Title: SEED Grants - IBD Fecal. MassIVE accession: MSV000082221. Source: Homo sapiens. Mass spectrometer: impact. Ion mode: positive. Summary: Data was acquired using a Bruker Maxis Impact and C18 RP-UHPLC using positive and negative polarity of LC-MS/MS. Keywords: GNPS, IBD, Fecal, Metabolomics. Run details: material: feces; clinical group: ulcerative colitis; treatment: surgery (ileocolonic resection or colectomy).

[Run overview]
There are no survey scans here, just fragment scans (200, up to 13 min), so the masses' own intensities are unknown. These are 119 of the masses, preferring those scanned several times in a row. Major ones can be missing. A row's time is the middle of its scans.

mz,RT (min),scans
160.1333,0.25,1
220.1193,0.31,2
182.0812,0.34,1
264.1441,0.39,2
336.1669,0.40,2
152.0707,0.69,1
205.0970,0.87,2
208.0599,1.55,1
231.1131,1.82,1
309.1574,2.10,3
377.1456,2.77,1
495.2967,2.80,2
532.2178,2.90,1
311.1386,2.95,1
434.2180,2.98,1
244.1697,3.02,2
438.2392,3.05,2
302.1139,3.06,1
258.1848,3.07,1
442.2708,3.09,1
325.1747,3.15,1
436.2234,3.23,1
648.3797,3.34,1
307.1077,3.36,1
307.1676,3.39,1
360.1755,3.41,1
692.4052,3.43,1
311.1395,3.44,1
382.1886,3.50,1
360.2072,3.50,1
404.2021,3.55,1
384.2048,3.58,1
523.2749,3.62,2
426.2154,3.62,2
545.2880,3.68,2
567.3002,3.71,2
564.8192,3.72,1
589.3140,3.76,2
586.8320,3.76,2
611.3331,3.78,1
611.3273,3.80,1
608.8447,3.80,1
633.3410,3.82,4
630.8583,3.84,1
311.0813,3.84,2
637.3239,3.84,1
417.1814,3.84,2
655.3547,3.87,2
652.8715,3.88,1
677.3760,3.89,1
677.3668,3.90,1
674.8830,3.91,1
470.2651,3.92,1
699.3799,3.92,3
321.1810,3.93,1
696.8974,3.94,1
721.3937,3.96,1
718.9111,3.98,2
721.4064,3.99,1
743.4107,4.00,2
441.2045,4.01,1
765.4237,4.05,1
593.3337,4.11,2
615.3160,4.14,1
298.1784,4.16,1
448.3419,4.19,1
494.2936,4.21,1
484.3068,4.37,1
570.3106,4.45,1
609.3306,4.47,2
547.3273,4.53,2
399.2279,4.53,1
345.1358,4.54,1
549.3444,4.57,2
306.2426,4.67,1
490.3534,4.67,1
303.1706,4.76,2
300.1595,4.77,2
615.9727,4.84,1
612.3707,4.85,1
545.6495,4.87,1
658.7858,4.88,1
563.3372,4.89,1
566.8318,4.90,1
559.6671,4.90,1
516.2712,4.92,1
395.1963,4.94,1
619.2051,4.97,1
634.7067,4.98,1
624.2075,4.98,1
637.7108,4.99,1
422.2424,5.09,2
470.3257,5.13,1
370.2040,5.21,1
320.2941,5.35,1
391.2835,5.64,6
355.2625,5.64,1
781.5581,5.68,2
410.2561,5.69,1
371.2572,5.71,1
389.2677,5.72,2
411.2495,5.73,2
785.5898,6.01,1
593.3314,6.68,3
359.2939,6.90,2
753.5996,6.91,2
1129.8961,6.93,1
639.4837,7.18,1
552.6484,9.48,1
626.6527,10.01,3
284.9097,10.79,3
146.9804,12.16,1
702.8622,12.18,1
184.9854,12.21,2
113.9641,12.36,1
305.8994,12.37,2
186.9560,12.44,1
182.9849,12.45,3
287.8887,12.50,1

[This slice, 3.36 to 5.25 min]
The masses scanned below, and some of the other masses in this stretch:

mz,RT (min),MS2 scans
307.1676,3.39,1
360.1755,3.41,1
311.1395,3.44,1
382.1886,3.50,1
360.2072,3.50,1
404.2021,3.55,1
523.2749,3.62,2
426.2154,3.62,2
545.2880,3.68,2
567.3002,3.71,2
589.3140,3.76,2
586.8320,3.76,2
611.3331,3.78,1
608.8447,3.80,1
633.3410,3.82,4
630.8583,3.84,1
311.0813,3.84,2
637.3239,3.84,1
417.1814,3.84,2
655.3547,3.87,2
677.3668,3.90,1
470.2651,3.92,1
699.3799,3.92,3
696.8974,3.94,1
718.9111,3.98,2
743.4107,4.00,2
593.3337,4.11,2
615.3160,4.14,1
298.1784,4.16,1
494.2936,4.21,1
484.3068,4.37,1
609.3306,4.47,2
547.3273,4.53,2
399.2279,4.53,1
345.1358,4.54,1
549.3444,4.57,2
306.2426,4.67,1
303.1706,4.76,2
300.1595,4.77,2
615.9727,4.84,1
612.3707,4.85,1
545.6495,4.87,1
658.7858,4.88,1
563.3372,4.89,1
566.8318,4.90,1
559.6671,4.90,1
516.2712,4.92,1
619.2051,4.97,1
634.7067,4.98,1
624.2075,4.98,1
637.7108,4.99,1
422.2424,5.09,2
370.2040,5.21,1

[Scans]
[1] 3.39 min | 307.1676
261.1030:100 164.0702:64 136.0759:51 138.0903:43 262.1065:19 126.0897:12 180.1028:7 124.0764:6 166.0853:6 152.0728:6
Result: Small ions: 124.0764 C7H10NO+. Formula candidates: C13H27N2O4S+ 0.19. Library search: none.

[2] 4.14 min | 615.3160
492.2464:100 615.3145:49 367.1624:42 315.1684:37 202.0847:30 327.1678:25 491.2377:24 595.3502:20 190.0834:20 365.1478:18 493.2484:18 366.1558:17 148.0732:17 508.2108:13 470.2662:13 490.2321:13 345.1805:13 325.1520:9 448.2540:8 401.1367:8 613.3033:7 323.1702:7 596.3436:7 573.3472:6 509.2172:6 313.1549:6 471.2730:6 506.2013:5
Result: Tentatively Urobilinogen, CCC1=C(C)C(Cc2[nH]c(Cc3[nH]c(CC4NC(=O)C(C)=C4CC)c(C)c3CCC(=O)O)c(CCC(=O)O)c2C)NC1=O (C33H44N4O6, [M+Na]+).
Fragment ions:
148.0732 C7H11NNaO+
366.1558 C22H21N3NaO+
491.2377 C28H36NaO6+ (C5H8N4 lost)
615.3145 C33H44N4NaO6+ (precursor)
Ranked candidates for C33H44N4O6 [M+Na]+:
Urobilinogen, CCC1=C(C)C(Cc2[nH]c(Cc3[nH]c(CC4NC(=O)C(C)=C4CC)c(C)c3CCC(=O)O)c(CCC(=O)O)c2C)NC1=O, p=52%
CCC1=C(C)C(Cc2[nH]c(Cc3[nH]c(CC4NC(=O)C(CC)=C4C)c(C)c3CCC(=O)O)c(CCC(=O)O)c2C)NC1=O, p=7%
something else, p=41%

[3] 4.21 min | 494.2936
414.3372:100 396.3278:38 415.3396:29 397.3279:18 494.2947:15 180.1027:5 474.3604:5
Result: Likely formula C27H43NO5S ([M+H]+, ion C27H44NO5S+).
Fragment ions:
180.1027 C10H14NO2+
396.3278 C27H42NO+ (H2O4S lost)
414.3372 C27H44NO2+ (SO3 lost)
494.2947 C27H44NO5S+ (precursor)

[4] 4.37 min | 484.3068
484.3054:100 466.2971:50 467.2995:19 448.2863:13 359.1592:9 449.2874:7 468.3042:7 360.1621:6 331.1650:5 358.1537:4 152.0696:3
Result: Likely formula C29H41NO5 ([M+H]+, ion C29H42NO5+).
Fragment ions:
152.0696 C8H10NO2+
448.2863 C29H38NO3+ (2 H2O lost)
466.2971 C29H40NO4+ (H2O lost)
484.3054 C29H42NO5+ (precursor)
Ranked candidates for C29H41NO5 [M+H]+:
CC1CC(=O)C2CC(=O)C3C(C)(CC45OC(=O)CC3(C)C4(C)CCC34CC(C)CC(CN35)O4)C2C1 (in silico), p=13%
C=C1CC2C(CC(=O)C3C2(C)CC24OC(=O)CC3(C)C2(C)CCC23CC(C)CC(CN24)O3)CC1O, p=6%
something else, p=81%

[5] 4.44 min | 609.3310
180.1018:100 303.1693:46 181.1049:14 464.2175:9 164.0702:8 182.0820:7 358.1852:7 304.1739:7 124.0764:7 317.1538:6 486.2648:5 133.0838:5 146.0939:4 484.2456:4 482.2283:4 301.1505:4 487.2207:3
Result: Likely formula C33H44N4O7 ([M+H]+, ion C33H45N4O7+). Likely class: Tetrapyrroles and derivatives.
Fragment ions:
124.0764 C7H10NO+
164.0702 C9H10NO2+
180.1018 C10H14NO2+
182.0820 C9H12NO3+
303.1693 C17H23N2O3+
317.1538 C22H21O2+
358.1852 C17H28NO7+
464.2175 C26H30N3O5+ (C7H15NO2 lost)
486.2648 C31H36NO4+ (C2H9N3O3 lost)

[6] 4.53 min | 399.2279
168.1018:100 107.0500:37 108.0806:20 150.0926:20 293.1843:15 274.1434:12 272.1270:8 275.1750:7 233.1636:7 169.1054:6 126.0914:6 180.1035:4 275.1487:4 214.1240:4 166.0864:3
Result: Likely formula C23H30N2O4 ([M+H]+, ion C23H31N2O4+).
Fragment ions:
107.0500 C7H7O+
108.0806 C7H10N+
126.0914 C7H12NO+
150.0926 C9H12NO+
168.1018 C9H14NO2+
233.1636 C14H21N2O+ (C9H10O3 lost)
272.1270 C16H18NO3+ (C7H13NO lost)
274.1434 C16H20NO3+ (C7H11NO lost)
275.1750 C16H23N2O2+ (C7H8O2 lost)
293.1843 C16H25N2O3+ (C7H6O lost)

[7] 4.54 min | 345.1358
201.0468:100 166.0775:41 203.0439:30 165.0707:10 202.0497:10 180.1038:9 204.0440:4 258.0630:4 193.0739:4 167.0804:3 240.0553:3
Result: Likely De(carboxymethoxy) cetirizine acetic acid, O=C(O)CN1CCN(C(c2ccccc2)c2ccc(Cl)cc2)CC1 (C19H21ClN2O2, [M+H]+). Likely class: Benzene and substituted derivatives.
Fragment ions:
165.0707 C13H9+ (C6H13ClN2O2 lost)
201.0468 C13H10Cl+ (C6H12N2O2 lost)
Ranked candidates for C19H21ClN2O2 [M+H]+:
De(carboxymethoxy) cetirizine acetic acid, O=C(O)CN1CCN(C(c2ccccc2)c2ccc(Cl)cc2)CC1, p=78%
something else, p=22%

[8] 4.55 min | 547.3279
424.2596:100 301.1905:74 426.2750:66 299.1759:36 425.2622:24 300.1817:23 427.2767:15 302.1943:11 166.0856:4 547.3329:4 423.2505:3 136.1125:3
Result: Likely formula C32H42N4O4 ([M+H]+, ion C32H43N4O4+). Likely class: Tetrapyrroles and derivatives.
Fragment ions:
166.0856 C9H12NO2+
299.1759 C18H23N2O2+
301.1905 C18H25N2O2+
424.2596 C25H34N3O3+ (C7H9NO lost)
426.2750 C25H36N3O3+ (C7H7NO lost)
547.3329 C32H43N4O4+ (precursor)

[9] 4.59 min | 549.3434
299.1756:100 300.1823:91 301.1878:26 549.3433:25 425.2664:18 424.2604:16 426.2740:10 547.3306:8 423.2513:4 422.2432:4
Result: Likely formula C32H44N4O4 ([M+H]+, ion C32H45N4O4+). Likely class: Tetrapyrroles and derivatives. A better scan would help confirm this.
Fragment ions:
299.1756 C18H23N2O2+
423.2513 C27H35O4+ (C5H10N4 lost)
425.2664 C27H37O4+ (C5H8N4 lost)
426.2740 C25H36N3O3+ (C7H9NO lost)
549.3433 C32H45N4O4+ (precursor)

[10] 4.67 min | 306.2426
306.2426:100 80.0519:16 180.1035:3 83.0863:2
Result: The ion is C19H32NO2+. A better scan would help confirm this.

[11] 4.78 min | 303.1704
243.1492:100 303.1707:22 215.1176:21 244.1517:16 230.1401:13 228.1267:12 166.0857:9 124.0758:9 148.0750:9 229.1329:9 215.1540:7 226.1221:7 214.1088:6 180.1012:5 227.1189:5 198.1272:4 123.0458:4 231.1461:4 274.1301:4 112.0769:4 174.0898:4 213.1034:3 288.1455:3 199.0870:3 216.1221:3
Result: Tentatively CCC1=C(C)C(=O)NC1=Cc1[nH]c(C)c(CCC(=O)O)c1C or a related isomer (C17H22N2O3, [M+H]+). Likely class: Tetrapyrroles and derivatives.
Fragment ions:
124.0758 C7H10NO+ (C10H13NO2 lost)
148.0750 C9H10NO+ (C8H13NO2 lost)
166.0857 C9H12NO2+ (C8H11NO lost)
180.1012 C10H14NO2+ (C7H9NO lost)
198.1272 C14H16N+ (C3H7NO3 lost)
215.1176 C13H15N2O+ (C4H8O2 lost)
215.1540 C14H19N2+ (C3H4O3 lost)
226.1221 C15H16NO+ (C2H7NO2 lost)
227.1189 C14H15N2O+ (C3H8O2 lost)
229.1329 C14H17N2O+ (C3H6O2 lost)
243.1492 C15H19N2O+ (C2H4O2 lost)
303.1707 C17H23N2O3+ (precursor)
Ranked candidates for C17H22N2O3 [M+H]+:
CCC1=C(C)C(=O)NC1=Cc1[nH]c(C)c(CCC(=O)O)c1C, p=20%
CCC1=C(CC)C(=Cc2[nH]cc(CCC(=O)O)c2C)NC1=O, p=4%
CCC1=C(C)C(=O)NC1=Cc1cc(C)c(CCCC(=O)O)[nH]1, p=3%
something else, p=73%

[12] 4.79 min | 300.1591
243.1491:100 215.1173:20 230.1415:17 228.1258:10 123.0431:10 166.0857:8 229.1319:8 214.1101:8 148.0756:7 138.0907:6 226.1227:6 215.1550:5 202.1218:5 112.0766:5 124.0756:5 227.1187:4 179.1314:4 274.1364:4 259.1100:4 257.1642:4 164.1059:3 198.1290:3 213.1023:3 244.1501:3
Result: Best ion formula, uncertain: C18H22NO3+. Much of the strong signal is not assigned to this ion.

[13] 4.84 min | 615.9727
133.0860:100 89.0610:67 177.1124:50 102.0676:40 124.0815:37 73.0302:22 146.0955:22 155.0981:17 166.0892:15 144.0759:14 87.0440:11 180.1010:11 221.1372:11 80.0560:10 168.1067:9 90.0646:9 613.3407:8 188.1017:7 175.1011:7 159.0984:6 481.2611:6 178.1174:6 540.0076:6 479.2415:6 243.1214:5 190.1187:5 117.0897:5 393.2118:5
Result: Small ions: 144.0759 C5H10N3O2+, 89.0610 C4H9O2+, 87.0440 C4H7O2+. Often a marker: 89.0610 (polyethylene glycol unit); isomers are possible. Formula: undetermined. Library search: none.

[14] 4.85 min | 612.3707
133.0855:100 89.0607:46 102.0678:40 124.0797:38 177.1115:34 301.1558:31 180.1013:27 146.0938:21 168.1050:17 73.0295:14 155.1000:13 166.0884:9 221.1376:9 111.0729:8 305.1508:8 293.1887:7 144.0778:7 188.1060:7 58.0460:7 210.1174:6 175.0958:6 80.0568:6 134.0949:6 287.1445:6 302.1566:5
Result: The ion is C32H54NO10+. Likely class: Steroids and steroid derivatives. A better scan would help confirm this.
Fragment ions:
73.0295 C3H5O2+
89.0607 C4H9O2+
133.0855 C6H13O3+
175.0958 C8H15O4+
177.1115 C8H17O4+
180.1013 C10H14NO2+
188.1060 C12H14NO+
221.1376 C10H21O5+
287.1445 C21H19O+
293.1887 C21H25O+

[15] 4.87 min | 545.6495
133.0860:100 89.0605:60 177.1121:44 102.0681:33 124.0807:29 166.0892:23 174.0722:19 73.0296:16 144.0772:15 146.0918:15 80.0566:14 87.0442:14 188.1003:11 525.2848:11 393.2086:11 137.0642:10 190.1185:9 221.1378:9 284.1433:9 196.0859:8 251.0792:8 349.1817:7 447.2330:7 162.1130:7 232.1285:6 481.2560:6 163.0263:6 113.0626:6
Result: Small ions: 89.0605 C4H9O2+, 87.0442 C4H7O2+, 73.0296 C3H5O2+. Often a marker: 89.0605 (polyethylene glycol unit); isomers are possible. Formula: undetermined. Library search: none.

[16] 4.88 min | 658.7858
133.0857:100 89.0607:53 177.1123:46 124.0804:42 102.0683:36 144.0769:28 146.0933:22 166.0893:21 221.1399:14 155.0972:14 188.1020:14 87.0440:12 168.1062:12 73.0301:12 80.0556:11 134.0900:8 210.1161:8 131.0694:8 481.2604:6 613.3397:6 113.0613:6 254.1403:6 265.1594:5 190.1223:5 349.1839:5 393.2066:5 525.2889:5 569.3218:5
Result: Small ions: 89.0607 C4H9O2+, 87.0440 C4H7O2+. Often a marker: 89.0607 (polyethylene glycol unit); isomers are possible. Formula: undetermined. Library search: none.

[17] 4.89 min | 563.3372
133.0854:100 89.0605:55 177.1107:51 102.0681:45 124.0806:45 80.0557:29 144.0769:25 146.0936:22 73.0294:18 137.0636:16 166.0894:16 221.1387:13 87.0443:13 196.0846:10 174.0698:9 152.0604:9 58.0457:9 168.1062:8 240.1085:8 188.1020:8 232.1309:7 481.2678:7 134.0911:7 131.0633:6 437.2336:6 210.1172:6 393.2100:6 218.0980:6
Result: Small ions: 89.0605 C4H9O2+, 87.0443 C4H7O2+, 73.0294 C3H5O2+. Often a marker: 89.0605 (polyethylene glycol unit); isomers are possible. Formula: undetermined. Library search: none.

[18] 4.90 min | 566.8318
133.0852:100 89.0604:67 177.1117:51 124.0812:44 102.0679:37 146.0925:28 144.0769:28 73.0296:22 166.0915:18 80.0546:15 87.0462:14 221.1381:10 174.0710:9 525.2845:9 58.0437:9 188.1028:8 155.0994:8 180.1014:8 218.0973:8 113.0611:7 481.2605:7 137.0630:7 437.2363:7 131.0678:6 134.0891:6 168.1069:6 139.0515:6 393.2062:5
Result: Small ions: 89.0604 C4H9O2+, 73.0296 C3H5O2+. Often a marker: 89.0604 (polyethylene glycol unit); isomers are possible. Formula: undetermined. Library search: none.

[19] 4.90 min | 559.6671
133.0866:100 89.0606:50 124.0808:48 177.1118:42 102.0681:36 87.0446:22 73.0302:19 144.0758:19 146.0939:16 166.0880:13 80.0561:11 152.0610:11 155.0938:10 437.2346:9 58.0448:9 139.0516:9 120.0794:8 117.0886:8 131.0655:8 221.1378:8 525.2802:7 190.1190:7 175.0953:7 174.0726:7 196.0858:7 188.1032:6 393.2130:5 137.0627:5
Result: Small ions: 144.0758 C5H10N3O2+, 89.0606 C4H9O2+, 87.0446 C4H7O2+. Often a marker: 89.0606 (polyethylene glycol unit); isomers are possible. Formula: undetermined. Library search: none.

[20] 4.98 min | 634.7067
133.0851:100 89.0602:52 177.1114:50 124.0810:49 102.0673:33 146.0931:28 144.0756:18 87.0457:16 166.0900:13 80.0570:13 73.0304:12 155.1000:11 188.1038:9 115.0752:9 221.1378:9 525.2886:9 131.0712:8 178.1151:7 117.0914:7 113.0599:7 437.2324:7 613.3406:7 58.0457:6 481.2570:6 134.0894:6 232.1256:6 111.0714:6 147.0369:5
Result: Small ions: 144.0756 C5H10N3O2+, 89.0602 C4H9O2+. Often a marker: 89.0602 (polyethylene glycol unit); isomers are possible. Formula: undetermined. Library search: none.

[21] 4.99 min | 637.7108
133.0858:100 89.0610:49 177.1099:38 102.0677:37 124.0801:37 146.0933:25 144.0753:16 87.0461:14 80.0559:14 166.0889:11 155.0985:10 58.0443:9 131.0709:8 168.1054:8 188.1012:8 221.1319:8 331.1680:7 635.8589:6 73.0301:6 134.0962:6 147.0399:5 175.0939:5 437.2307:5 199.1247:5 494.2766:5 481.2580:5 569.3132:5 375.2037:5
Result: Small ions: 134.0962 C9H12N+, 89.0610 C4H9O2+. Often a marker: 89.0610 (polyethylene glycol unit); isomers are possible. Formula: undetermined. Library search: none.

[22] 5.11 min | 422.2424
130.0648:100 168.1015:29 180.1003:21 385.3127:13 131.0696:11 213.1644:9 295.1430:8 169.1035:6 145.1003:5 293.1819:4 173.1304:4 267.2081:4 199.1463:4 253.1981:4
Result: Likely formula C25H31N3O3 ([M+H]+, ion C25H32N3O3+).
Fragment ions:
130.0648 C9H8N+
145.1003 C11H13+
168.1015 C9H14NO2+
180.1003 C10H14NO2+
213.1644 C16H21+
295.1430 C18H19N2O2+ (C7H13NO lost)

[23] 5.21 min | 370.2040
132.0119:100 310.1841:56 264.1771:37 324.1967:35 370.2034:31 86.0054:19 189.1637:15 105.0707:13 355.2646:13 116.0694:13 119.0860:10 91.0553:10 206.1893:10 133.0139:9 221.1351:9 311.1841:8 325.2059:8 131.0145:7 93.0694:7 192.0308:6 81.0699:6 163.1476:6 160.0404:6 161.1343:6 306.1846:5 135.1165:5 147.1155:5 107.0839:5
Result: Likely formula C19H31NO4S ([M+H]+, ion C19H32NO4S+). Likely class: Carboxylic acids and derivatives.
Fragment ions:
81.0699 C6H9+
86.0054 C3H4NS+
91.0553 C7H7+
93.0694 C7H9+
105.0707 C8H9+
116.0694 C5H10NO2+
119.0860 C9H11+
132.0119 C4H6NO2S+
135.1165 C10H15+
147.1155 C11H15+
160.0404 C9H6NO2+
163.1476 C12H19+
189.1637 C14H21+ (C5H11NO4S lost)
192.0308 C6H10NO4S+ (C13H22 lost)
206.1893 C14H24N+ (C5H8O4S lost)
221.1351 C14H21S+ (C5H11NO4 lost)
264.1771 C16H26NS+ (C3H6O4 lost)
310.1841 C17H28NO2S+ (C2H4O2 lost)
324.1967 C18H30NO2S+ (CH2O2 lost)
370.2034 C19H32NO4S+ (precursor)

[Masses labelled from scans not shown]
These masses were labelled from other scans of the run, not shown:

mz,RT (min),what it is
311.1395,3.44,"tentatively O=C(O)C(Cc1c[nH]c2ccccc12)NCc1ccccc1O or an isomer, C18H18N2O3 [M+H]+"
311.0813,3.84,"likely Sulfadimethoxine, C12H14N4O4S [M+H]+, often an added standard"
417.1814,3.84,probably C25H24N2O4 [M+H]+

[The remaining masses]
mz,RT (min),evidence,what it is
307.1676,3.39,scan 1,not assigned
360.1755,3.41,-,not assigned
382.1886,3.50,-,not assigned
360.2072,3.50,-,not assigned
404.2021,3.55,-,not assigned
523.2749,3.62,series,"probably an ethoxylated polymer, one of a series 44.026 Da apart in neutral mass"
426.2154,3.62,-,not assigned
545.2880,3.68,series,"probably an ethoxylated polymer, one of a series 44.026 Da apart in neutral mass"
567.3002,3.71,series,"probably an ethoxylated polymer, one of a series 44.026 Da apart in neutral mass"
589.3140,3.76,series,"probably an ethoxylated polymer, one of a series 44.026 Da apart in neutral mass"
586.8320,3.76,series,"probably an ethoxylated polymer, one of a series 44.026 Da apart in neutral mass"
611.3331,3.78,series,"probably an ethoxylated polymer, one of a series 44.026 Da apart in neutral mass"
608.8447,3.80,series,"probably an ethoxylated polymer, one of a series 44.026 Da apart in neutral mass"
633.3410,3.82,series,"probably an ethoxylated polymer, one of a series 44.026 Da apart in neutral mass"
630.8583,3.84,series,"probably an ethoxylated polymer, one of a series 44.026 Da apart in neutral mass"
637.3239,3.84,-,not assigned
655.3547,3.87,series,"probably an ethoxylated polymer, one of a series 44.026 Da apart in neutral mass"
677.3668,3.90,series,"probably an ethoxylated polymer, one of a series 44.026 Da apart in neutral mass"
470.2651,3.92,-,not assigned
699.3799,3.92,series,"probably an ethoxylated polymer, one of a series 44.026 Da apart in neutral mass"
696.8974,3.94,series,"probably an ethoxylated polymer, one of a series 44.026 Da apart in neutral mass"
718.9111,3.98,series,"probably an ethoxylated polymer, one of a series 44.026 Da apart in neutral mass"
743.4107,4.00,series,"probably an ethoxylated polymer, one of a series 44.026 Da apart in neutral mass"
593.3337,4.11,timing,probably [M+H]+ of the molecule that gives 615.3160 (tentatively Urobilinogen)
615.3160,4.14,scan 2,"tentatively Urobilinogen, C33H44N4O6 [M+Na]+"
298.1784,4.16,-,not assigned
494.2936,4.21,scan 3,probably C27H43NO5S [M+H]+
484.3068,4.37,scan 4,probably C29H41NO5 [M+H]+
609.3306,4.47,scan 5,probably C33H44N4O7 [M+H]+
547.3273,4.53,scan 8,probably C32H42N4O4 [M+H]+
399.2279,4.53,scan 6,probably C23H30N2O4 [M+H]+
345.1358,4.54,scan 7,"likely De(carboxymethoxy) cetirizine acetic acid, C19H21ClN2O2 [M+H]+"
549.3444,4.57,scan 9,probably C32H44N4O4 [M+H]+
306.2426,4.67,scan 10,probably C19H32NO2+
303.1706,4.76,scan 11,"tentatively CCC1=C(C)C(=O)NC1=Cc1[nH]c(C)c(CCC(=O)O)c1C or an isomer, C17H22N2O3 [M+H]+"
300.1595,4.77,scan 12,tentatively C18H22NO3+ (the spectrum may be mixed)
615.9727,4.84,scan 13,not assigned
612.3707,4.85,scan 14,probably C32H54NO10+
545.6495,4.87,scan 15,not assigned
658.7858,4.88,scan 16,not assigned
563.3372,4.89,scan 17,not assigned
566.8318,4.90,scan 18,not assigned
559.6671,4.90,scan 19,not assigned
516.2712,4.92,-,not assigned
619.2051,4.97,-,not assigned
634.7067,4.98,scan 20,not assigned
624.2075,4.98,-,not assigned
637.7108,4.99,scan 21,not assigned
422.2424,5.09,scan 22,probably C25H31N3O3 [M+H]+
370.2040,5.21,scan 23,probably C19H31NO4S [M+H]+

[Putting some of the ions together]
- At 4.14 min, 2 masses probably come from one molecule, tentatively Urobilinogen (C33H44N4O6): 615.3160 [M+Na]+ and 593.3337 [M+H]+.